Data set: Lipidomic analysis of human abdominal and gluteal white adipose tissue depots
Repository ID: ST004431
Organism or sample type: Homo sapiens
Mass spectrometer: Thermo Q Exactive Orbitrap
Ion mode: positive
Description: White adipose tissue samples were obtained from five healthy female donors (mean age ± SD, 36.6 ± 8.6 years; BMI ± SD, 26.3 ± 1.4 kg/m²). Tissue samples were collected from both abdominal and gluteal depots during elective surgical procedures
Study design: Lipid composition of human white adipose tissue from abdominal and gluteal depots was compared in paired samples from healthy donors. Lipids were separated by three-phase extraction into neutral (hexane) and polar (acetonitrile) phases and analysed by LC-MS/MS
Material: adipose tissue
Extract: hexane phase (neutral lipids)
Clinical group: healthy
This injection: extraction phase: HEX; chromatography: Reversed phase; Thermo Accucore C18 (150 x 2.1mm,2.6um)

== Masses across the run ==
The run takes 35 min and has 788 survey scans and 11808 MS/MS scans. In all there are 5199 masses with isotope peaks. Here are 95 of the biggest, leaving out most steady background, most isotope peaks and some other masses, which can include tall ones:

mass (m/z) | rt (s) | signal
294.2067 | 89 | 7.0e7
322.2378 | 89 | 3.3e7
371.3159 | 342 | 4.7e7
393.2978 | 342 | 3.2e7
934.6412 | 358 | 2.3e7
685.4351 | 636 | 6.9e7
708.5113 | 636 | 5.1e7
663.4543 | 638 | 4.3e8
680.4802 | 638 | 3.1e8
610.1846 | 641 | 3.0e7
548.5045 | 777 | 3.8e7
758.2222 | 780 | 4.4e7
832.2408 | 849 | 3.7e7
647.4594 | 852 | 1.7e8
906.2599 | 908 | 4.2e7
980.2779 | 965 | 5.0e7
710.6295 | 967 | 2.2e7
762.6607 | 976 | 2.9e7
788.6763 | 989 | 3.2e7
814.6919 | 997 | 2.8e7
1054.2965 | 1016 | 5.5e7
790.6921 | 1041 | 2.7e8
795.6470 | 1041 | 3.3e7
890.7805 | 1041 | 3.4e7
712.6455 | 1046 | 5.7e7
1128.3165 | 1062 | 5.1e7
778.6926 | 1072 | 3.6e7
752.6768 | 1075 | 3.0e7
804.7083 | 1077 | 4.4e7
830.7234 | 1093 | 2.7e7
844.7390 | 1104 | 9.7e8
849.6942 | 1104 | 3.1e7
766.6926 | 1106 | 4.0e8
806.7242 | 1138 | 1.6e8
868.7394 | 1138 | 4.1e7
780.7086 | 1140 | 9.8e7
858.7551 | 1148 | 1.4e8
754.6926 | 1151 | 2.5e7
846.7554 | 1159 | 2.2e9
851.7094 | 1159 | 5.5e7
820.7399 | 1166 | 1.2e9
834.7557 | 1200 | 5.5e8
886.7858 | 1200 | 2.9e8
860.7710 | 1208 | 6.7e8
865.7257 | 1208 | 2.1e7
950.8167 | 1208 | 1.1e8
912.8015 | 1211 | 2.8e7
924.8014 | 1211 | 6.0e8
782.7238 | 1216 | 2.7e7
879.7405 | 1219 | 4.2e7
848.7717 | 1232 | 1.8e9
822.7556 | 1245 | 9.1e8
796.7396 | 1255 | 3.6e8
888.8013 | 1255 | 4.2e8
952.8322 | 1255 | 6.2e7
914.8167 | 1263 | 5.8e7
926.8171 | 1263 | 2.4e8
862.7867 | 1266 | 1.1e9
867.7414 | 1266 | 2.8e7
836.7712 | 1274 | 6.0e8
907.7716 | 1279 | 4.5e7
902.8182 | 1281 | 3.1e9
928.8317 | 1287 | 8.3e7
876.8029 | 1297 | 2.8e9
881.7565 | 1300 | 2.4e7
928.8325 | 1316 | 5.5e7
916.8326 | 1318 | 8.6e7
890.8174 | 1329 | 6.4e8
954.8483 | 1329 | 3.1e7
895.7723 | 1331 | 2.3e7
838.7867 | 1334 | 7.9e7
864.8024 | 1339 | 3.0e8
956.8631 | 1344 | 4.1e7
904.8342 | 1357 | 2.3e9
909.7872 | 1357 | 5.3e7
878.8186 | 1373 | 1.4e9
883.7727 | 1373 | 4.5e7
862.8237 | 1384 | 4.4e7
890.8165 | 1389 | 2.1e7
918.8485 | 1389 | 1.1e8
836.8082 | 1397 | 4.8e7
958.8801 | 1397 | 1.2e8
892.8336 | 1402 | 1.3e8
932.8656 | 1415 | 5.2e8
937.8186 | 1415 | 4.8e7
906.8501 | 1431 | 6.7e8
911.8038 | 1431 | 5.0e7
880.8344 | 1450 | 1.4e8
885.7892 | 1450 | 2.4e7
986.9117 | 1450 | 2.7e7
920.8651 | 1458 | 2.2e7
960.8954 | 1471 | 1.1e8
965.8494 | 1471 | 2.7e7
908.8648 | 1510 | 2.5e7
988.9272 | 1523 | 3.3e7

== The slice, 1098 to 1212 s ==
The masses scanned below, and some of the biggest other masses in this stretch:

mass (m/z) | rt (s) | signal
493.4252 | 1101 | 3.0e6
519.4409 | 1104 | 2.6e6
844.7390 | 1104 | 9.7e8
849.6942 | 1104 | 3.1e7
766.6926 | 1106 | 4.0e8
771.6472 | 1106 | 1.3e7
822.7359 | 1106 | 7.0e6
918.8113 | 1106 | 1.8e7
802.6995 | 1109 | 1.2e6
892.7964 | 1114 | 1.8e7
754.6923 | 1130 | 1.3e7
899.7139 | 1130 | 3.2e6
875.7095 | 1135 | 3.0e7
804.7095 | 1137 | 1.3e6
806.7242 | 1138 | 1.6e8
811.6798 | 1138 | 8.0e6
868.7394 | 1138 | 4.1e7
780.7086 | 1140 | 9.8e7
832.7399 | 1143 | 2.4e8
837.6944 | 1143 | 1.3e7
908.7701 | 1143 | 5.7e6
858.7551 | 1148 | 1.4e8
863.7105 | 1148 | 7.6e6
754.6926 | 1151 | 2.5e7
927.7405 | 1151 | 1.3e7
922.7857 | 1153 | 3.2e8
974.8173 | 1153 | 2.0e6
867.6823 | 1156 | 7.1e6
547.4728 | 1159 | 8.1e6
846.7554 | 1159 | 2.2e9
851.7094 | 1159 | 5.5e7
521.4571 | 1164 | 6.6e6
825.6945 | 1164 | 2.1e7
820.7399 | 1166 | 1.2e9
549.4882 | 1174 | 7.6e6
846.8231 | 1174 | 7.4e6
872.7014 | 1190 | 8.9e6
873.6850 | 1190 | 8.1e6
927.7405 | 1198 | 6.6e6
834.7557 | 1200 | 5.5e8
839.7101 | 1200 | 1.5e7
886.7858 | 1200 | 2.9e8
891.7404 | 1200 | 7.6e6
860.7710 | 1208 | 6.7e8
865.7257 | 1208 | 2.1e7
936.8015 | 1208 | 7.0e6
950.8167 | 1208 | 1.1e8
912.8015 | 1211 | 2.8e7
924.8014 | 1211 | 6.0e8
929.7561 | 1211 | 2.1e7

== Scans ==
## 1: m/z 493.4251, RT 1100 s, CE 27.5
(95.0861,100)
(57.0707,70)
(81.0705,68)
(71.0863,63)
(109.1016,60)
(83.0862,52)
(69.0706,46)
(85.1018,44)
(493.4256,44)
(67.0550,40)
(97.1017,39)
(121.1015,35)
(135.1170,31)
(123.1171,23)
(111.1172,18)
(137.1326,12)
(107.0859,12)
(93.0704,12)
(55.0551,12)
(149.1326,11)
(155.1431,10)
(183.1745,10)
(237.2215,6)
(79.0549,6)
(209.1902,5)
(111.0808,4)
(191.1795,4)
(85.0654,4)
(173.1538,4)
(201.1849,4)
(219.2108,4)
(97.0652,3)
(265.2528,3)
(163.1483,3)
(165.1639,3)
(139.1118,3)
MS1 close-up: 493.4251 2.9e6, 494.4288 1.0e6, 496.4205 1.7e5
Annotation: Ion formula probably C31H57O4+.
Annotated peaks: 55.0551: C4H7+ | 57.0707: C4H9+ | 67.0550: C5H7+ | 69.0706: C5H9+ | 71.0863: C5H11+ | 79.0549: C6H7+ | 81.0705: C6H9+ | 83.0862: C6H11+ | 85.1018: C6H13+ | 93.0704: C7H9+ | 95.0861: C7H11+ | 97.1017: C7H13+ | 107.0859: C8H11+ | 109.1016: C8H13+ | 111.0808: C7H11O+ | 111.1172: C8H15+ | 137.1326: C10H17+ | 149.1326: C11H17+ | 155.1431: C10H19O+ | 183.1745: C12H23O+ | 209.1902: C14H25O+ | 237.2215: C16H29O+ | 493.4256: C31H57O4+ precursor

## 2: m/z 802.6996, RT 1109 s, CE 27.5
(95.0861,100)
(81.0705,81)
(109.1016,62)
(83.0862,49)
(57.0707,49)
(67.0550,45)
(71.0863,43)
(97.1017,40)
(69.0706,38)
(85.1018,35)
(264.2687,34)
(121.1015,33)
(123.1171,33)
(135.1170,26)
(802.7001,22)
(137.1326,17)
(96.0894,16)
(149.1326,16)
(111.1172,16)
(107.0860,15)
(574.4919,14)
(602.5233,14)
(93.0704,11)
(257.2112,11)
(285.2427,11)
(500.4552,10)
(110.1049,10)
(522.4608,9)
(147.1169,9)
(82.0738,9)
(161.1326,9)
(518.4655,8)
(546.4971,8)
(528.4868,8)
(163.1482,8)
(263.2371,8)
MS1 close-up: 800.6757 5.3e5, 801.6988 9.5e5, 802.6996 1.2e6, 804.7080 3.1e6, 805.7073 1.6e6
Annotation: Fragments with one fitting formula: 149.1326 C11H17+, 147.1169 C11H15+, 137.1326 C10H17+, 111.1172 C8H15+, 109.1016 C8H13+, 107.0860 C8H11+, 97.1017 C7H13+, 95.0861 C7H11+, 93.0704 C7H9+, 85.1018 C6H13+, 83.0862 C6H11+, 81.0705 C6H9+, 71.0863 C5H11+, 69.0706 C5H9+, 67.0550 C5H7+.

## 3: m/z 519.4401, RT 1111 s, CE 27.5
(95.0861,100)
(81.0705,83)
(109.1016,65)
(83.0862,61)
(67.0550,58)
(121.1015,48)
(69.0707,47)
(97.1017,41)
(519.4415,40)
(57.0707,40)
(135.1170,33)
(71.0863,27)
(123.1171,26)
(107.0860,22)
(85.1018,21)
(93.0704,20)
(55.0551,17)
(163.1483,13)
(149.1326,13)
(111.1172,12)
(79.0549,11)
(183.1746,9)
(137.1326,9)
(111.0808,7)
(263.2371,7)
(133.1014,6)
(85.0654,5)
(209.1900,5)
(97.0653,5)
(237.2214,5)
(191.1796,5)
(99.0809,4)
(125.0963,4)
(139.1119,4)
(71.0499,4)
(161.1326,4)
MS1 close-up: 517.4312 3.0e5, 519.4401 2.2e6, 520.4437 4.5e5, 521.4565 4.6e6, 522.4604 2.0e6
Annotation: C33H59O4+; most likely C33H60O5 as [M+H-H2O]+. No structure assigned. Confidence 0.93.
Annotated peaks: 55.0551: C4H7+ | 57.0707: C4H9+ | 67.0550: C5H7+ | 69.0707: C5H9+ | 71.0863: C5H11+ | 79.0549: C6H7+ | 81.0705: C6H9+ | 83.0862: C6H11+ | 85.0654: C5H9O+ | 85.1018: C6H13+ | 93.0704: C7H9+ | 95.0861: C7H11+ | 97.0653: C6H9O+ | 97.1017: C7H13+ | 99.0809: C6H11O+ | 107.0860: C8H11+ | 109.1016: C8H13+ | 111.0808: C7H11O+ | 111.1172: C8H15+ | 125.0963: C8H13O+ | 133.1014: C10H13+ | 137.1326: C10H17+ | 139.1119: C9H15O+ | 149.1326: C11H17+ | 163.1483: C12H19+ | 183.1746: C12H23O+ | 191.1796: C14H23+ | 209.1900: C14H25O+ | 237.2214: C16H29O+ | 519.4415: C33H59O4+ precursor

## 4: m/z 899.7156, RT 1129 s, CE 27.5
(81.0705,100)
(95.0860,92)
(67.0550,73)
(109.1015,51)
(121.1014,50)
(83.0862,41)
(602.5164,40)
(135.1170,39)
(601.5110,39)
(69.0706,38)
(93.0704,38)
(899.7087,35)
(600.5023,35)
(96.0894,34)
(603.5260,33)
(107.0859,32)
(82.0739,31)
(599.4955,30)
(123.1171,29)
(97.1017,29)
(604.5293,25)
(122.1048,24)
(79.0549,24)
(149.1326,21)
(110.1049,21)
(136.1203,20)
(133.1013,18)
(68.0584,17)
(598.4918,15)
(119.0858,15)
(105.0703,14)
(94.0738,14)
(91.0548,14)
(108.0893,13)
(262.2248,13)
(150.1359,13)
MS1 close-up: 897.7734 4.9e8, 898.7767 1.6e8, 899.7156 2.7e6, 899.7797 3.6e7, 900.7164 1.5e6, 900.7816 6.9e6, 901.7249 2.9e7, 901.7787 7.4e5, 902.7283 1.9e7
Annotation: Fragments with one fitting formula: 149.1326 C11H17+, 133.1013 C10H13+, 119.0858 C9H11+, 109.1015 C8H13+, 107.0859 C8H11+, 105.0703 C8H9+, 97.1017 C7H13+, 95.0860 C7H11+, 93.0704 C7H9+, 91.0548 C7H7+, 83.0862 C6H11+, 81.0705 C6H9+, 79.0549 C6H7+, 69.0706 C5H9+, 67.0550 C5H7+. The spectrum may be mixed.

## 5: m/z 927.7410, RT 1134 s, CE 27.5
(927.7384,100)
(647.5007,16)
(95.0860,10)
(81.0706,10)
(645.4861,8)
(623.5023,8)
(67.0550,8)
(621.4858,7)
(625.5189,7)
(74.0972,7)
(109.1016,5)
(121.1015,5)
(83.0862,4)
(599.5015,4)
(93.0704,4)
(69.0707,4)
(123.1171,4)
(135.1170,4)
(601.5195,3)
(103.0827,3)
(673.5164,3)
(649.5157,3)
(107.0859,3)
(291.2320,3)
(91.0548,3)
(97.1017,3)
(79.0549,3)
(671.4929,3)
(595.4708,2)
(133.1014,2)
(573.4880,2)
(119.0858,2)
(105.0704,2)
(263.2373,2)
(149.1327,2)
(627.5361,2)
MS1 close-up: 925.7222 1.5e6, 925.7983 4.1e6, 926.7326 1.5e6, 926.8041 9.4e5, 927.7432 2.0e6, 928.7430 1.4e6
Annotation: Fragments with one fitting formula: 149.1327 C11H17+, 133.1014 C10H13+, 119.0858 C9H11+, 109.1016 C8H13+, 107.0859 C8H11+, 105.0704 C8H9+, 97.1017 C7H13+, 95.0860 C7H11+, 93.0704 C7H9+, 91.0548 C7H7+, 83.0862 C6H11+, 81.0706 C6H9+, 79.0549 C6H7+, 74.0972 C4H12N+, 69.0707 C5H9+, 67.0550 C5H7+. Possible markers: 91.0548 (benzyl or tropylium).

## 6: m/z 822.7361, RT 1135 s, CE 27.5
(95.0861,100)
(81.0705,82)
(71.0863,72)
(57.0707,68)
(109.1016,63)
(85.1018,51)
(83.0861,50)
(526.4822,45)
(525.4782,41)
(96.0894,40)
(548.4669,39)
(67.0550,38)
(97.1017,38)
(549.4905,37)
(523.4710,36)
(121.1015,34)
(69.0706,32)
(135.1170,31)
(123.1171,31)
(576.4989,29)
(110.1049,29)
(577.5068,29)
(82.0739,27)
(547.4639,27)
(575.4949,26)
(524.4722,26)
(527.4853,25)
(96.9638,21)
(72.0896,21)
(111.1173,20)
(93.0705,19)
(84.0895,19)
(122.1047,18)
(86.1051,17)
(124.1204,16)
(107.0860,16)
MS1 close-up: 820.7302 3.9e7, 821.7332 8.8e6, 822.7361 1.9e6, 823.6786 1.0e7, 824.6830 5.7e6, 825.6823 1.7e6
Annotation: Fragments with one fitting formula: 111.1173 C8H15+, 109.1016 C8H13+, 107.0860 C8H11+, 97.1017 C7H13+, 95.0861 C7H11+, 93.0705 C7H9+, 85.1018 C6H13+, 83.0861 C6H11+, 81.0705 C6H9+, 71.0863 C5H11+, 69.0706 C5H9+, 67.0550 C5H7+.

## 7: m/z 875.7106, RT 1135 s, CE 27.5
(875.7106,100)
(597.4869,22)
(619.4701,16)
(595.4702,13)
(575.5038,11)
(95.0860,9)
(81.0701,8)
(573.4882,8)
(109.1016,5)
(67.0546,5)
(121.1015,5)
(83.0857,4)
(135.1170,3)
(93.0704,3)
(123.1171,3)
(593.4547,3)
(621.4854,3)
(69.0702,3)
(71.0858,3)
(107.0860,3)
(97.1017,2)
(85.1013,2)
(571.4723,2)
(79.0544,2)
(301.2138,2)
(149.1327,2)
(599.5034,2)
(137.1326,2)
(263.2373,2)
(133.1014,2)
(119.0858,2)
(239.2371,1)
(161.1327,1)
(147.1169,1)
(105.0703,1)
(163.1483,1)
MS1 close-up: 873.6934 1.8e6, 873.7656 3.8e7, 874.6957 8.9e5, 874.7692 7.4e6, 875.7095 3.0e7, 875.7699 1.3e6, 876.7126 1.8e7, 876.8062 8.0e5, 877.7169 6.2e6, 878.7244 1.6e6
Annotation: C55H96NaO6+; most likely C55H96O6 as [M+Na]+. No structure assigned. Confidence 0.92.
Annotated peaks: 67.0546: C5H7+ | 69.0702: C5H9+ | 71.0858: C5H11+ | 79.0544: C6H7+ | 81.0701: C6H9+ | 83.0857: C6H11+ | 85.1013: C6H13+ | 93.0704: C7H9+ | 95.0860: C7H11+ | 97.1017: C7H13+ | 105.0703: C8H9+ | 107.0860: C8H11+ | 109.1016: C8H13+ | 119.0858: C9H11+ | 133.1014: C10H13+ | 137.1326: C10H17+ | 147.1169: C11H15+ | 149.1327: C11H17+ | 161.1327: C12H17+ | 163.1483: C12H19+ | 239.2371: C16H31O+ | 263.2373: C18H31O+ | 571.4723: C35H64NaO4+ | 593.4547: C37H62NaO4+ | 595.4702: C37H64NaO4+ | 597.4869: C37H66NaO4+ | 599.5034: C37H68NaO4+ | 619.4701: C39H64NaO4+ | 875.7106: C55H96NaO6+ precursor

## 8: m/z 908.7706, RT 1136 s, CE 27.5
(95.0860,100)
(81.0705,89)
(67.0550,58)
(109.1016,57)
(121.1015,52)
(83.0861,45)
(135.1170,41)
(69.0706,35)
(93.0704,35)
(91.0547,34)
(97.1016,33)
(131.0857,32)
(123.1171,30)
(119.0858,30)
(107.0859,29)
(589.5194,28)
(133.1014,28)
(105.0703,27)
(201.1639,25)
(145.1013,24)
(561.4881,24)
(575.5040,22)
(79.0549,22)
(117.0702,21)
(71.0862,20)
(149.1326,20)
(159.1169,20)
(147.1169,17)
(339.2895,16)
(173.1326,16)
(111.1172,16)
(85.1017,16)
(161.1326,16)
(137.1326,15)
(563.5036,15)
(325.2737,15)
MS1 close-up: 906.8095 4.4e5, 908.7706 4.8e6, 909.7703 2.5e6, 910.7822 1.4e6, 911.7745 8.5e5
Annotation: Ion formula probably C58H102NO6+.
Annotated peaks: 67.0550: C5H7+ | 69.0706: C5H9+ | 71.0862: C5H11+ | 79.0549: C6H7+ | 81.0705: C6H9+ | 83.0861: C6H11+ | 85.1017: C6H13+ | 91.0547: C7H7+ | 93.0704: C7H9+ | 95.0860: C7H11+ | 97.1016: C7H13+ | 105.0703: C8H9+ | 107.0859: C8H11+ | 109.1016: C8H13+ | 111.1172: C8H15+ | 117.0702: C9H9+ | 119.0858: C9H11+ | 131.0857: C10H11+ | 133.1014: C10H13+ | 137.1326: C10H17+ | 145.1013: C11H13+ | 147.1169: C11H15+ | 149.1326: C11H17+ | 159.1169: C12H15+ | 161.1326: C12H17+ | 173.1326: C13H17+ | 201.1639: C15H21+ | 561.4881: C36H65O4+ | 575.5040: C37H67O4+ | 589.5194: C38H69O4+

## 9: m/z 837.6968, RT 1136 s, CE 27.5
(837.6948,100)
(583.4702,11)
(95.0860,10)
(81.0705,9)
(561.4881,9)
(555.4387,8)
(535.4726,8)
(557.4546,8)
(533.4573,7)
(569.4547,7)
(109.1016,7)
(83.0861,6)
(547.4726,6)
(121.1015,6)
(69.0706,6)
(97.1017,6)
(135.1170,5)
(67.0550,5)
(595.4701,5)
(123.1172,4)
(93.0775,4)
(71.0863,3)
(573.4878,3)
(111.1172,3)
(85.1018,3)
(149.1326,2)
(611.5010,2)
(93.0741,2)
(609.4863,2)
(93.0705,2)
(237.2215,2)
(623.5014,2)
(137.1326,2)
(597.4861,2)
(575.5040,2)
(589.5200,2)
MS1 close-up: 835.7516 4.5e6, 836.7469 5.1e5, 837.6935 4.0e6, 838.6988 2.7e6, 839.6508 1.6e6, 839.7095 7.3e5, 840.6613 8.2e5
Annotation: C52H94NaO6+; most likely C52H94O6 as [M+Na]+. No structure assigned. Confidence 0.80.
Annotated peaks: 67.0550: C5H7+ | 69.0706: C5H9+ | 71.0863: C5H11+ | 81.0705: C6H9+ | 83.0861: C6H11+ | 85.1018: C6H13+ | 93.0705: C7H9+ | 95.0860: C7H11+ | 97.1017: C7H13+ | 109.1016: C8H13+ | 111.1172: C8H15+ | 137.1326: C10H17+ | 149.1326: C11H17+ | 237.2215: C16H29O+ | 557.4546: C34H62NaO4+ | 569.4547: C35H62NaO4+ | 573.4878: C35H66NaO4+ | 583.4702: C36H64NaO4+ | 595.4701: C37H64NaO4+ | 597.4861: C37H66NaO4+ | 609.4863: C38H66NaO4+ | 623.5014: C39H68NaO4+ | 837.6948: C52H94NaO6+ precursor

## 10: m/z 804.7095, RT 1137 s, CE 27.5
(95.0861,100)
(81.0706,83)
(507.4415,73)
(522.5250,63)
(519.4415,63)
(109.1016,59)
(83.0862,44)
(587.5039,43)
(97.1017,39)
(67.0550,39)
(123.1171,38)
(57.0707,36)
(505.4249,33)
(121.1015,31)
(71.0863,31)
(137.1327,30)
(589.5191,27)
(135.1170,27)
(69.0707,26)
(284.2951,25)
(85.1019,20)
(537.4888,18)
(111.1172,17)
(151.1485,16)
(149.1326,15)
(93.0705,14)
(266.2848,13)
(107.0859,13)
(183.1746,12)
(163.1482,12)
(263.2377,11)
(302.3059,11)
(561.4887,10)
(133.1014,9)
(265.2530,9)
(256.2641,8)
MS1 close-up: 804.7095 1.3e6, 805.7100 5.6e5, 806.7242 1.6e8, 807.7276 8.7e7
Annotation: Composition C50H94NO6+; not identified further. Confidence 0.99.
Annotated peaks: 57.0707: C4H9+ | 67.0550: C5H7+ | 69.0707: C5H9+ | 71.0863: C5H11+ | 81.0706: C6H9+ | 83.0862: C6H11+ | 85.1019: C6H13+ | 93.0705: C7H9+ | 95.0861: C7H11+ | 97.1017: C7H13+ | 107.0859: C8H11+ | 109.1016: C8H13+ | 111.1172: C8H15+ | 133.1014: C10H13+ | 137.1327: C10H17+ | 149.1326: C11H17+ | 151.1485: C11H19+ | 163.1482: C12H19+ | 183.1746: C12H23O+ | 256.2641: C16H34NO+ | 263.2377: C18H31O+ | 265.2530: C18H33O+ | 266.2848: C18H36N+ | 284.2951: C18H38NO+ | 302.3059: C18H40NO2+ | 507.4415: C32H59O4+ | 519.4415: C33H59O4+ | 522.5250: C34H68NO2+ | 537.4888: C34H65O4+ | 561.4887: C36H65O4+ | 587.5039: C38H67O4+

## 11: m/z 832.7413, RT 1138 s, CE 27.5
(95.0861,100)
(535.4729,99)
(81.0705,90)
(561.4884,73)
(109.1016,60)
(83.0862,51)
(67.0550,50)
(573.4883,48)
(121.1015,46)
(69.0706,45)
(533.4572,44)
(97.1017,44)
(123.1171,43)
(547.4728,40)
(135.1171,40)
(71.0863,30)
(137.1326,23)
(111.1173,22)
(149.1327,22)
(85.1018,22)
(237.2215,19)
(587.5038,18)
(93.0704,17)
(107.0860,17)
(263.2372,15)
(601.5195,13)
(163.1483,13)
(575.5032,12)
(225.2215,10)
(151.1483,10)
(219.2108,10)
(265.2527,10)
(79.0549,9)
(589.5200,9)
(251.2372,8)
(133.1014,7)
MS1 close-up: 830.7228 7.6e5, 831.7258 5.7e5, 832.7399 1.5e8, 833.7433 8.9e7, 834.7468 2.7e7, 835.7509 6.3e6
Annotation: Elutes with scan 9, and the two masses fit one molecule, C52H94O6, as [M+Na]+ there and [M+NH4]+ here. Level 3: TG 49:3 | C52H94O6 | [M+NH4]+.
Annotated peaks: 67.0550: C5H7+ | 69.0706: C5H9+ | 71.0863: C5H11+ | 79.0549: C6H7+ | 81.0705: C6H9+ | 83.0862: C6H11+ | 85.1018: C6H13+ | 93.0704: C7H9+ | 95.0861: C7H11+ | 97.1017: C7H13+ | 107.0860: C8H11+ | 109.1016: C8H13+ | 111.1173: C8H15+ | 133.1014: C10H13+ | 137.1326: C10H17+ | 149.1327: C11H17+ | 151.1483: C11H19+ | 163.1483: C12H19+ | 219.2108: C16H27+ | 225.2215: C15H29O+ | 237.2215: C16H29O+ | 251.2372: C17H31O+ | 263.2372: C18H31O+ | 533.4572: C34H61O4+ | 535.4729: C34H63O4+ | 547.4728: C35H63O4+ | 561.4884: C36H65O4+ | 573.4883: C37H65O4+ | 587.5038: C38H67O4+ | 589.5200: C38H69O4+ | 601.5195: C39H69O4+

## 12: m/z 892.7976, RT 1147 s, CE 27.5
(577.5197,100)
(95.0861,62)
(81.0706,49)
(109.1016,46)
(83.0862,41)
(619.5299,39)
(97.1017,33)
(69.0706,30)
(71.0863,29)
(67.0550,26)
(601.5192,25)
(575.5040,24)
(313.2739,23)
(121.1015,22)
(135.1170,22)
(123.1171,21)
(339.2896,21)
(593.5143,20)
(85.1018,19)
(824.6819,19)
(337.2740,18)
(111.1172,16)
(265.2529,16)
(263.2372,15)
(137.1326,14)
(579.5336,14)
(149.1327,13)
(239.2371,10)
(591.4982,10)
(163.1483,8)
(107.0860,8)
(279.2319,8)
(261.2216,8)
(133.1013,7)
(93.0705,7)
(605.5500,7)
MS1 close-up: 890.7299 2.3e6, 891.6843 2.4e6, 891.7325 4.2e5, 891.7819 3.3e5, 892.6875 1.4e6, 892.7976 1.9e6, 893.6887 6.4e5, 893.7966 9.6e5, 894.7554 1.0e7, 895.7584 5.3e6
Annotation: Composition C55H106NO7+; not identified further. Confidence 0.94.
Annotated peaks: 67.0550: C5H7+ | 69.0706: C5H9+ | 71.0863: C5H11+ | 81.0706: C6H9+ | 83.0862: C6H11+ | 85.1018: C6H13+ | 93.0705: C7H9+ | 95.0861: C7H11+ | 97.1017: C7H13+ | 107.0860: C8H11+ | 109.1016: C8H13+ | 111.1172: C8H15+ | 133.1013: C10H13+ | 137.1326: C10H17+ | 149.1327: C11H17+ | 163.1483: C12H19+ | 239.2371: C16H31O+ | 261.2216: C18H29O+ | 263.2372: C18H31O+ | 265.2529: C18H33O+ | 337.2740: C21H37O3+ | 575.5040: C37H67O4+ | 577.5197: C37H69O4+ | 593.5143: C37H69O5+

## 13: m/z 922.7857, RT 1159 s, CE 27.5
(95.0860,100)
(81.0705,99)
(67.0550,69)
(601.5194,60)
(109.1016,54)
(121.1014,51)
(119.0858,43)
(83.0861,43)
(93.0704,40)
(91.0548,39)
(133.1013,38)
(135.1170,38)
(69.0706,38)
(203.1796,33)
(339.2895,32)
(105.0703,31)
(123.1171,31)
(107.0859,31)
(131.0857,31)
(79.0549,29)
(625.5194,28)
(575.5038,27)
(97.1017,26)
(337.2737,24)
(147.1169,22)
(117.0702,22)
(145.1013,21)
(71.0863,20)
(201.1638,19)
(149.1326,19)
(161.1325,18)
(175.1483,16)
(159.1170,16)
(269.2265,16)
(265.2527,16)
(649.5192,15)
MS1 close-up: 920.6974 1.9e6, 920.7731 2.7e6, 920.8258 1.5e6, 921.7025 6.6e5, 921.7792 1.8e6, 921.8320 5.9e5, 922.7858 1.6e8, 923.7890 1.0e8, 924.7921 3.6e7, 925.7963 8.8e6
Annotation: Level 3: TG 56:7 | C59H100O6 | [M+NH4]+.
Annotated peaks: 67.0550: C5H7+ | 69.0706: C5H9+ | 71.0863: C5H11+ | 79.0549: C6H7+ | 81.0705: C6H9+ | 83.0861: C6H11+ | 91.0548: C7H7+ | 93.0704: C7H9+ | 95.0860: C7H11+ | 97.1017: C7H13+ | 105.0703: C8H9+ | 107.0859: C8H11+ | 109.1016: C8H13+ | 117.0702: C9H9+ | 119.0858: C9H11+ | 131.0857: C10H11+ | 133.1013: C10H13+ | 145.1013: C11H13+ | 147.1169: C11H15+ | 149.1326: C11H17+ | 159.1170: C12H15+ | 161.1325: C12H17+ | 175.1483: C13H19+ | 201.1638: C15H21+ | 203.1796: C15H23+ | 575.5038: C37H67O4+ | 601.5194: C39H69O4+

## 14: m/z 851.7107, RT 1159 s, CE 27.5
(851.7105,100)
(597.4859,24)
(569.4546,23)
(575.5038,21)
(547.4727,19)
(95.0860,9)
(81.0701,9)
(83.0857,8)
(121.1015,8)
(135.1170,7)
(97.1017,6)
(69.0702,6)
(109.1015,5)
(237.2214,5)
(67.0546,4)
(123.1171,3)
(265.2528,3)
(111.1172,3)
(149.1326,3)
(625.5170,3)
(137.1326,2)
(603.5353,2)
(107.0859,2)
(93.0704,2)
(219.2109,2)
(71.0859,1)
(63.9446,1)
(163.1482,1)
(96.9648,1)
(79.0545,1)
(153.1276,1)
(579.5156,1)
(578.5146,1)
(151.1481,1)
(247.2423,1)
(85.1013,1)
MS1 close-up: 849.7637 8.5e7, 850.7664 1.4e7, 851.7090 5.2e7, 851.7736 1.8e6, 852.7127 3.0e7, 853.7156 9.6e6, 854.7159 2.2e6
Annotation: C53H96NaO6+; most likely C53H96O6 as [M+Na]+. No structure assigned. Confidence 0.95. Likely class: Glycerolipids.
Annotated peaks: 67.0546: C5H7+ | 69.0702: C5H9+ | 71.0859: C5H11+ | 79.0545: C6H7+ | 81.0701: C6H9+ | 83.0857: C6H11+ | 93.0704: C7H9+ | 95.0860: C7H11+ | 97.1017: C7H13+ | 107.0859: C8H11+ | 109.1015: C8H13+ | 111.1172: C8H15+ | 137.1326: C10H17+ | 149.1326: C11H17+ | 153.1276: C10H17O+ | 163.1482: C12H19+ | 219.2109: C16H27+ | 237.2214: C16H29O+ | 265.2528: C18H33O+ | 569.4546: C35H62NaO4+ | 597.4859: C37H66NaO4+ | 625.5170: C39H70NaO4+ | 851.7105: C53H96NaO6+ precursor

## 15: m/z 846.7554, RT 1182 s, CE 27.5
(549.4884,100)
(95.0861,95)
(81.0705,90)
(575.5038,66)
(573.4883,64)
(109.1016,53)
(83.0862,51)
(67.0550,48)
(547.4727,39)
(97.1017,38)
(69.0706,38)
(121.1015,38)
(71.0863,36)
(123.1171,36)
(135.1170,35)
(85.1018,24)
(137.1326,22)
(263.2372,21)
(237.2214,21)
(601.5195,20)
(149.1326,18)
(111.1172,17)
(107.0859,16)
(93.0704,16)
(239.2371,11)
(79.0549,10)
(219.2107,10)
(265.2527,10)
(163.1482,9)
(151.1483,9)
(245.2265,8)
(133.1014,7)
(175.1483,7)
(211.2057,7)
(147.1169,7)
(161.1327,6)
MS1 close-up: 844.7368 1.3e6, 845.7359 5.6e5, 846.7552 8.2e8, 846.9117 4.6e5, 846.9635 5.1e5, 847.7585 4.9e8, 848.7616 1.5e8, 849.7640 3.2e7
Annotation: This mass peaks at the same time as that of scan 14, and the two masses fit one molecule, C53H96O6, as [M+Na]+ there and [M+NH4]+ here. [M+NH4]+ of TG 50:3, C53H96O6 (rule-based lipid annotation).
Annotated peaks: 67.0550: C5H7+ | 69.0706: C5H9+ | 71.0863: C5H11+ | 79.0549: C6H7+ | 81.0705: C6H9+ | 83.0862: C6H11+ | 85.1018: C6H13+ | 93.0704: C7H9+ | 95.0861: C7H11+ | 97.1017: C7H13+ | 107.0859: C8H11+ | 109.1016: C8H13+ | 111.1172: C8H15+ | 133.1014: C10H13+ | 137.1326: C10H17+ | 147.1169: C11H15+ | 149.1326: C11H17+ | 151.1483: C11H19+ | 161.1327: C12H17+ | 163.1482: C12H19+ | 175.1483: C13H19+ | 211.2057: C14H27O+ | 219.2107: C16H27+ | 237.2214: C16H29O+ | 239.2371: C16H31O+ | 245.2265: C18H29+ | 263.2372: C18H31O+ | 547.4727: C35H63O4+ | 549.4884: C35H65O4+ | 573.4883: C37H65O4+ | 575.5038: C37H67O4+ | 601.5195: C39H69O4+

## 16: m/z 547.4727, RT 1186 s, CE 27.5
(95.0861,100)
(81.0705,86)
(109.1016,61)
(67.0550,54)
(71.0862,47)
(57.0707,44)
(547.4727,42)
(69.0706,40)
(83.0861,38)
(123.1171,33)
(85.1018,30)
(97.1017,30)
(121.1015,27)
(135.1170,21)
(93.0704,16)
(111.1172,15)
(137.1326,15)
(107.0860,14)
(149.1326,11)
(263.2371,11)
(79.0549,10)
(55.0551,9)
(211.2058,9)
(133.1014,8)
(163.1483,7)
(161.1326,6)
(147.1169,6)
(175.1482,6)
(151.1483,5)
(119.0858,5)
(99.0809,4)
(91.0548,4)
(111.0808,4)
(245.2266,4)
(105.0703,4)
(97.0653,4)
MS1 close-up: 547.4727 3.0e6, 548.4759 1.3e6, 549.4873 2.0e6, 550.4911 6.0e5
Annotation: Comes out with scan 15, which has this ion among its fragments, so it may be a piece formed before the scan. From this scan alone: Composition C35H63O4+; not identified further. Confidence 0.99.
Annotated peaks: 55.0551: C4H7+ | 57.0707: C4H9+ | 67.0550: C5H7+ | 69.0706: C5H9+ | 71.0862: C5H11+ | 79.0549: C6H7+ | 81.0705: C6H9+ | 83.0861: C6H11+ | 85.1018: C6H13+ | 91.0548: C7H7+ | 93.0704: C7H9+ | 95.0861: C7H11+ | 97.1017: C7H13+ | 99.0809: C6H11O+ | 107.0860: C8H11+ | 109.1016: C8H13+ | 111.0808: C7H11O+ | 111.1172: C8H15+ | 119.0858: C9H11+ | 133.1014: C10H13+ | 137.1326: C10H17+ | 147.1169: C11H15+ | 149.1326: C11H17+ | 151.1483: C11H19+ | 161.1326: C12H17+ | 163.1483: C12H19+ | 175.1482: C13H19+ | 211.2058: C14H27O+ | 245.2266: C18H29+ | 263.2371: C18H31O+ | 547.4727: C35H63O4+ precursor

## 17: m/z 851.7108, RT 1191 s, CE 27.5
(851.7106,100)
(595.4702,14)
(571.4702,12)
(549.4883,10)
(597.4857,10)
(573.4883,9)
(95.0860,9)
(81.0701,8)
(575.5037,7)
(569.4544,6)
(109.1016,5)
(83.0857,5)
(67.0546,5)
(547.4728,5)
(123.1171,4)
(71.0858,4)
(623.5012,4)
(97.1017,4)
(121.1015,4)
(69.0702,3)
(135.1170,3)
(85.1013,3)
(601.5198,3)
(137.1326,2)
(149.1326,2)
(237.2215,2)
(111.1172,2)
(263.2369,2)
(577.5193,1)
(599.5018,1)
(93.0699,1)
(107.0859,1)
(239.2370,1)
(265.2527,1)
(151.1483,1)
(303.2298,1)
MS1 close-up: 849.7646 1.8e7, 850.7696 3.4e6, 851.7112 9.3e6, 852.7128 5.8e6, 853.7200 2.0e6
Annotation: Comes out with scan 15, and the two masses fit one molecule, C53H96O6, as [M+NH4]+ there and [M+Na]+ here. The ion is then C53H96NaO6+.
Annotated peaks: 67.0546: C5H7+ | 69.0702: C5H9+ | 71.0858: C5H11+ | 81.0701: C6H9+ | 83.0857: C6H11+ | 85.1013: C6H13+ | 93.0699: C7H9+ | 95.0860: C7H11+ | 97.1017: C7H13+ | 107.0859: C8H11+ | 109.1016: C8H13+ | 111.1172: C8H15+ | 137.1326: C10H17+ | 149.1326: C11H17+ | 151.1483: C11H19+ | 237.2215: C16H29O+ | 239.2370: C16H31O+ | 303.2298: C18H32NaO2+ | 569.4544: C35H62NaO4+ | 571.4702: C35H64NaO4+ | 575.5037: C35H68NaO4+ | 577.5193: C35H70NaO4+ | 595.4702: C37H64NaO4+ | 599.5018: C37H68NaO4+ | 851.7106: C53H96NaO6+ precursor

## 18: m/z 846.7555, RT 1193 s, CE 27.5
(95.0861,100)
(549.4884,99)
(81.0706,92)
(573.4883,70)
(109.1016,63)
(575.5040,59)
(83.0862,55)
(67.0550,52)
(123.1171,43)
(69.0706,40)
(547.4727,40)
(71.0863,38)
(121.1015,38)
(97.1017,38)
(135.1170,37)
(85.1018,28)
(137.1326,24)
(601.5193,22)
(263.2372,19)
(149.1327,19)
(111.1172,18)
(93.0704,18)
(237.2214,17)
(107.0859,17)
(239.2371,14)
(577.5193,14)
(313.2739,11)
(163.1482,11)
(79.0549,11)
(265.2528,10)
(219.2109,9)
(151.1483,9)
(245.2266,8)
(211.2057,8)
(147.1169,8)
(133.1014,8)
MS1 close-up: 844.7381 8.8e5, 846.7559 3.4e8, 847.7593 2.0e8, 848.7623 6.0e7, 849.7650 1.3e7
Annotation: This mass peaks at the same time as that of scan 14, and together they fit one molecule, C53H96O6, as [M+Na]+ there and [M+NH4]+ here. Level 3: TG 50:3 | C53H96O6 | [M+NH4]+.
Annotated peaks: 67.0550: C5H7+ | 69.0706: C5H9+ | 71.0863: C5H11+ | 79.0549: C6H7+ | 81.0706: C6H9+ | 83.0862: C6H11+ | 85.1018: C6H13+ | 93.0704: C7H9+ | 95.0861: C7H11+ | 97.1017: C7H13+ | 107.0859: C8H11+ | 109.1016: C8H13+ | 111.1172: C8H15+ | 133.1014: C10H13+ | 137.1326: C10H17+ | 147.1169: C11H15+ | 149.1327: C11H17+ | 151.1483: C11H19+ | 163.1482: C12H19+ | 211.2057: C14H27O+ | 219.2109: C16H27+ | 237.2214: C16H29O+ | 239.2371: C16H31O+ | 245.2266: C18H29+ | 263.2372: C18H31O+ | 265.2528: C18H33O+ | 547.4727: C35H63O4+ | 549.4884: C35H65O4+ | 573.4883: C37H65O4+ | 575.5040: C37H67O4+

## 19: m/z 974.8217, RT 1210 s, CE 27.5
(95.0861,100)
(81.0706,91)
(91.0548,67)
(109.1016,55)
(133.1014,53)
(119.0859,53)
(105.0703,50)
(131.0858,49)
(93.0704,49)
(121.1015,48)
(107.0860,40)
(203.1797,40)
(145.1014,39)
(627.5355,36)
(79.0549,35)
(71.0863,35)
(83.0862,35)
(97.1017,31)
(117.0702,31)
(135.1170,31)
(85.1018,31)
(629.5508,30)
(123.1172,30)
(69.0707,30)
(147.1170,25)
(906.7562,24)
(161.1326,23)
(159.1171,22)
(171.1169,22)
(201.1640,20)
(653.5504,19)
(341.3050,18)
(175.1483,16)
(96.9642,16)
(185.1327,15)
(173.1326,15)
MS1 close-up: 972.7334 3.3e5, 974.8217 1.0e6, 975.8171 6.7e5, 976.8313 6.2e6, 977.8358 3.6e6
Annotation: Composition C63H108NO6+; not identified further. Confidence 1.00.
Annotated peaks: 69.0707: C5H9+ | 71.0863: C5H11+ | 79.0549: C6H7+ | 81.0706: C6H9+ | 83.0862: C6H11+ | 85.1018: C6H13+ | 91.0548: C7H7+ | 93.0704: C7H9+ | 95.0861: C7H11+ | 97.1017: C7H13+ | 105.0703: C8H9+ | 107.0860: C8H11+ | 109.1016: C8H13+ | 117.0702: C9H9+ | 119.0859: C9H11+ | 131.0858: C10H11+ | 133.1014: C10H13+ | 145.1014: C11H13+ | 147.1170: C11H15+ | 159.1171: C12H15+ | 161.1326: C12H17+ | 171.1169: C13H15+ | 173.1326: C13H17+ | 175.1483: C13H19+ | 185.1327: C14H17+ | 201.1640: C15H21+ | 203.1797: C15H23+ | 627.5355: C41H71O4+ | 629.5508: C41H73O4+ | 906.7562: C58H100NO6+

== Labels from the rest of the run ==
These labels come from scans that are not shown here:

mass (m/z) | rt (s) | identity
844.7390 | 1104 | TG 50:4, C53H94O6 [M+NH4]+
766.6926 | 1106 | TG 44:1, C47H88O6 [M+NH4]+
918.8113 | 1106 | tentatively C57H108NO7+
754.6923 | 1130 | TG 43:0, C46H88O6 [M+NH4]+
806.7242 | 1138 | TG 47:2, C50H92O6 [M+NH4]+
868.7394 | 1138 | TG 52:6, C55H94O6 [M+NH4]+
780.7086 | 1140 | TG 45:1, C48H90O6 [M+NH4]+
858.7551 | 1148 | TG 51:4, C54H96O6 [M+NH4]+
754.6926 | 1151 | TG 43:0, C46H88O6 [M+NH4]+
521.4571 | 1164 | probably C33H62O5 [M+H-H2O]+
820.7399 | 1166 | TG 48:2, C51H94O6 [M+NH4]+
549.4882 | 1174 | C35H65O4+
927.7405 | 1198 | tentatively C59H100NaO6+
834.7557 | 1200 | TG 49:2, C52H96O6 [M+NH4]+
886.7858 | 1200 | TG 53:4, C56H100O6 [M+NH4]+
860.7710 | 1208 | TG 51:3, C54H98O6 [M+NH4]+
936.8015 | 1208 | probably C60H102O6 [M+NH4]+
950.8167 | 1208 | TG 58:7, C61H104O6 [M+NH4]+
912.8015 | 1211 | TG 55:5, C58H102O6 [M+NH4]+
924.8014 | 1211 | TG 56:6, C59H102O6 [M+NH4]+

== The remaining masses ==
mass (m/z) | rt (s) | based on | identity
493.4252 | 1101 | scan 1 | tentatively C31H57O4+
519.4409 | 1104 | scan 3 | probably C33H60O5 [M+H-H2O]+
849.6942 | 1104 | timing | probably [M+Na]+ of the molecule that gives 844.7390 (TG 50:4)
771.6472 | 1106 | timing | probably [M+Na]+ of the molecule that gives 766.6926 (TG 44:1)
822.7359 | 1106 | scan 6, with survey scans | probably an isotope peak of 818.7238
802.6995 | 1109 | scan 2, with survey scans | probably an isotope peak of 801.6951
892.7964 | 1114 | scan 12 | C55H106NO7+
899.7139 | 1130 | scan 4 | unassigned
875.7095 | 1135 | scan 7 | probably C55H96O6 [M+Na]+
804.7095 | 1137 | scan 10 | C50H94NO6+
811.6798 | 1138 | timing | probably [M+Na]+ of the molecule that gives 806.7242 (TG 47:2)
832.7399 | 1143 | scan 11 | TG 49:3, C52H94O6 [M+NH4]+
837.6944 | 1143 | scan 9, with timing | probably [M+Na]+ of the molecule that gives 832.7399 (TG 49:3)
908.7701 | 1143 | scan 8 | tentatively C58H102NO6+
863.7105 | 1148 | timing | probably [M+Na]+ of the molecule that gives 858.7551 (TG 51:4)
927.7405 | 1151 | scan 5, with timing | probably [M+Na]+ of the molecule that gives 922.7857 (TG 56:7)
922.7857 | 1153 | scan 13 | TG 56:7, C59H100O6 [M+NH4]+
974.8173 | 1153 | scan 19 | C63H108NO6+
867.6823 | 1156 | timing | probably [M+K]+ of the molecule that gives 846.7554 (TG 50:3)
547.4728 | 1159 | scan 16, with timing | C35H63O4+, probably an in-source fragment of the molecule that gives 846.7554 (TG 50:3)
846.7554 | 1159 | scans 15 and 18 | TG 50:3, C53H96O6 [M+NH4]+
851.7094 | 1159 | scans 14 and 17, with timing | probably [M+Na]+ of the molecule that gives 846.7554 (TG 50:3)
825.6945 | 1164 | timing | probably [M+Na]+ of the molecule that gives 820.7399 (TG 48:2)
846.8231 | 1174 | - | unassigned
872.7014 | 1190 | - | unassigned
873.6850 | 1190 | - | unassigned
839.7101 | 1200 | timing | probably [M+Na]+ of the molecule that gives 834.7557 (TG 49:2)
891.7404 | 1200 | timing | probably [M+Na]+ of the molecule that gives 886.7858 (TG 53:4)
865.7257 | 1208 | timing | probably [M+Na]+ of the molecule that gives 860.7710 (TG 51:3)
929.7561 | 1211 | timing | probably [M+Na]+ of the molecule that gives 924.8014 (TG 56:6)

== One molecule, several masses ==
- At 1104 s, 2 masses probably come from one molecule, TG 50:4 (C53H94O6): 844.7390 [M+NH4]+ and 849.6942 [M+Na]+.
- At 1106 s, 2 masses probably come from one molecule, TG 44:1 (C47H88O6): 766.6926 [M+NH4]+ and 771.6472 [M+Na]+.
- At 1138 s, 2 masses probably come from one molecule, TG 47:2 (C50H92O6): 806.7242 [M+NH4]+ and 811.6798 [M+Na]+.
- At 1143 s, 2 masses probably come from one molecule, TG 49:3 (C52H94O6): 832.7399 [M+NH4]+ and 837.6944 [M+Na]+.
- At 1148 s, 2 masses probably come from one molecule, TG 51:4 (C54H96O6): 858.7551 [M+NH4]+ and 863.7105 [M+Na]+.
- At 1153 s, 2 masses probably come from one molecule, TG 56:7 (C59H100O6): 922.7857 [M+NH4]+ and 927.7405 [M+Na]+.
- At 1159 s, 4 masses probably come from one molecule, TG 50:3 (C53H96O6): 846.7554 [M+NH4]+, 851.7094 [M+Na]+, 867.6823 [M+K]+ and 547.4728 fragment.
- At 1166 s, 2 masses probably come from one molecule, TG 48:2 (C51H94O6): 820.7399 [M+NH4]+ and 825.6945 [M+Na]+.
- At 1200 s, 2 masses probably come from one molecule, TG 49:2 (C52H96O6): 834.7557 [M+NH4]+ and 839.7101 [M+Na]+.
- At 1200 s, 2 masses probably come from one molecule, TG 53:4 (C56H100O6): 886.7858 [M+NH4]+ and 891.7404 [M+Na]+.
- At 1208 s, 2 masses probably come from one molecule, TG 51:3 (C54H98O6): 860.7710 [M+NH4]+ and 865.7257 [M+Na]+.
- At 1211 s, 2 masses probably come from one molecule, TG 56:6 (C59H102O6): 924.8014 [M+NH4]+ and 929.7561 [M+Na]+.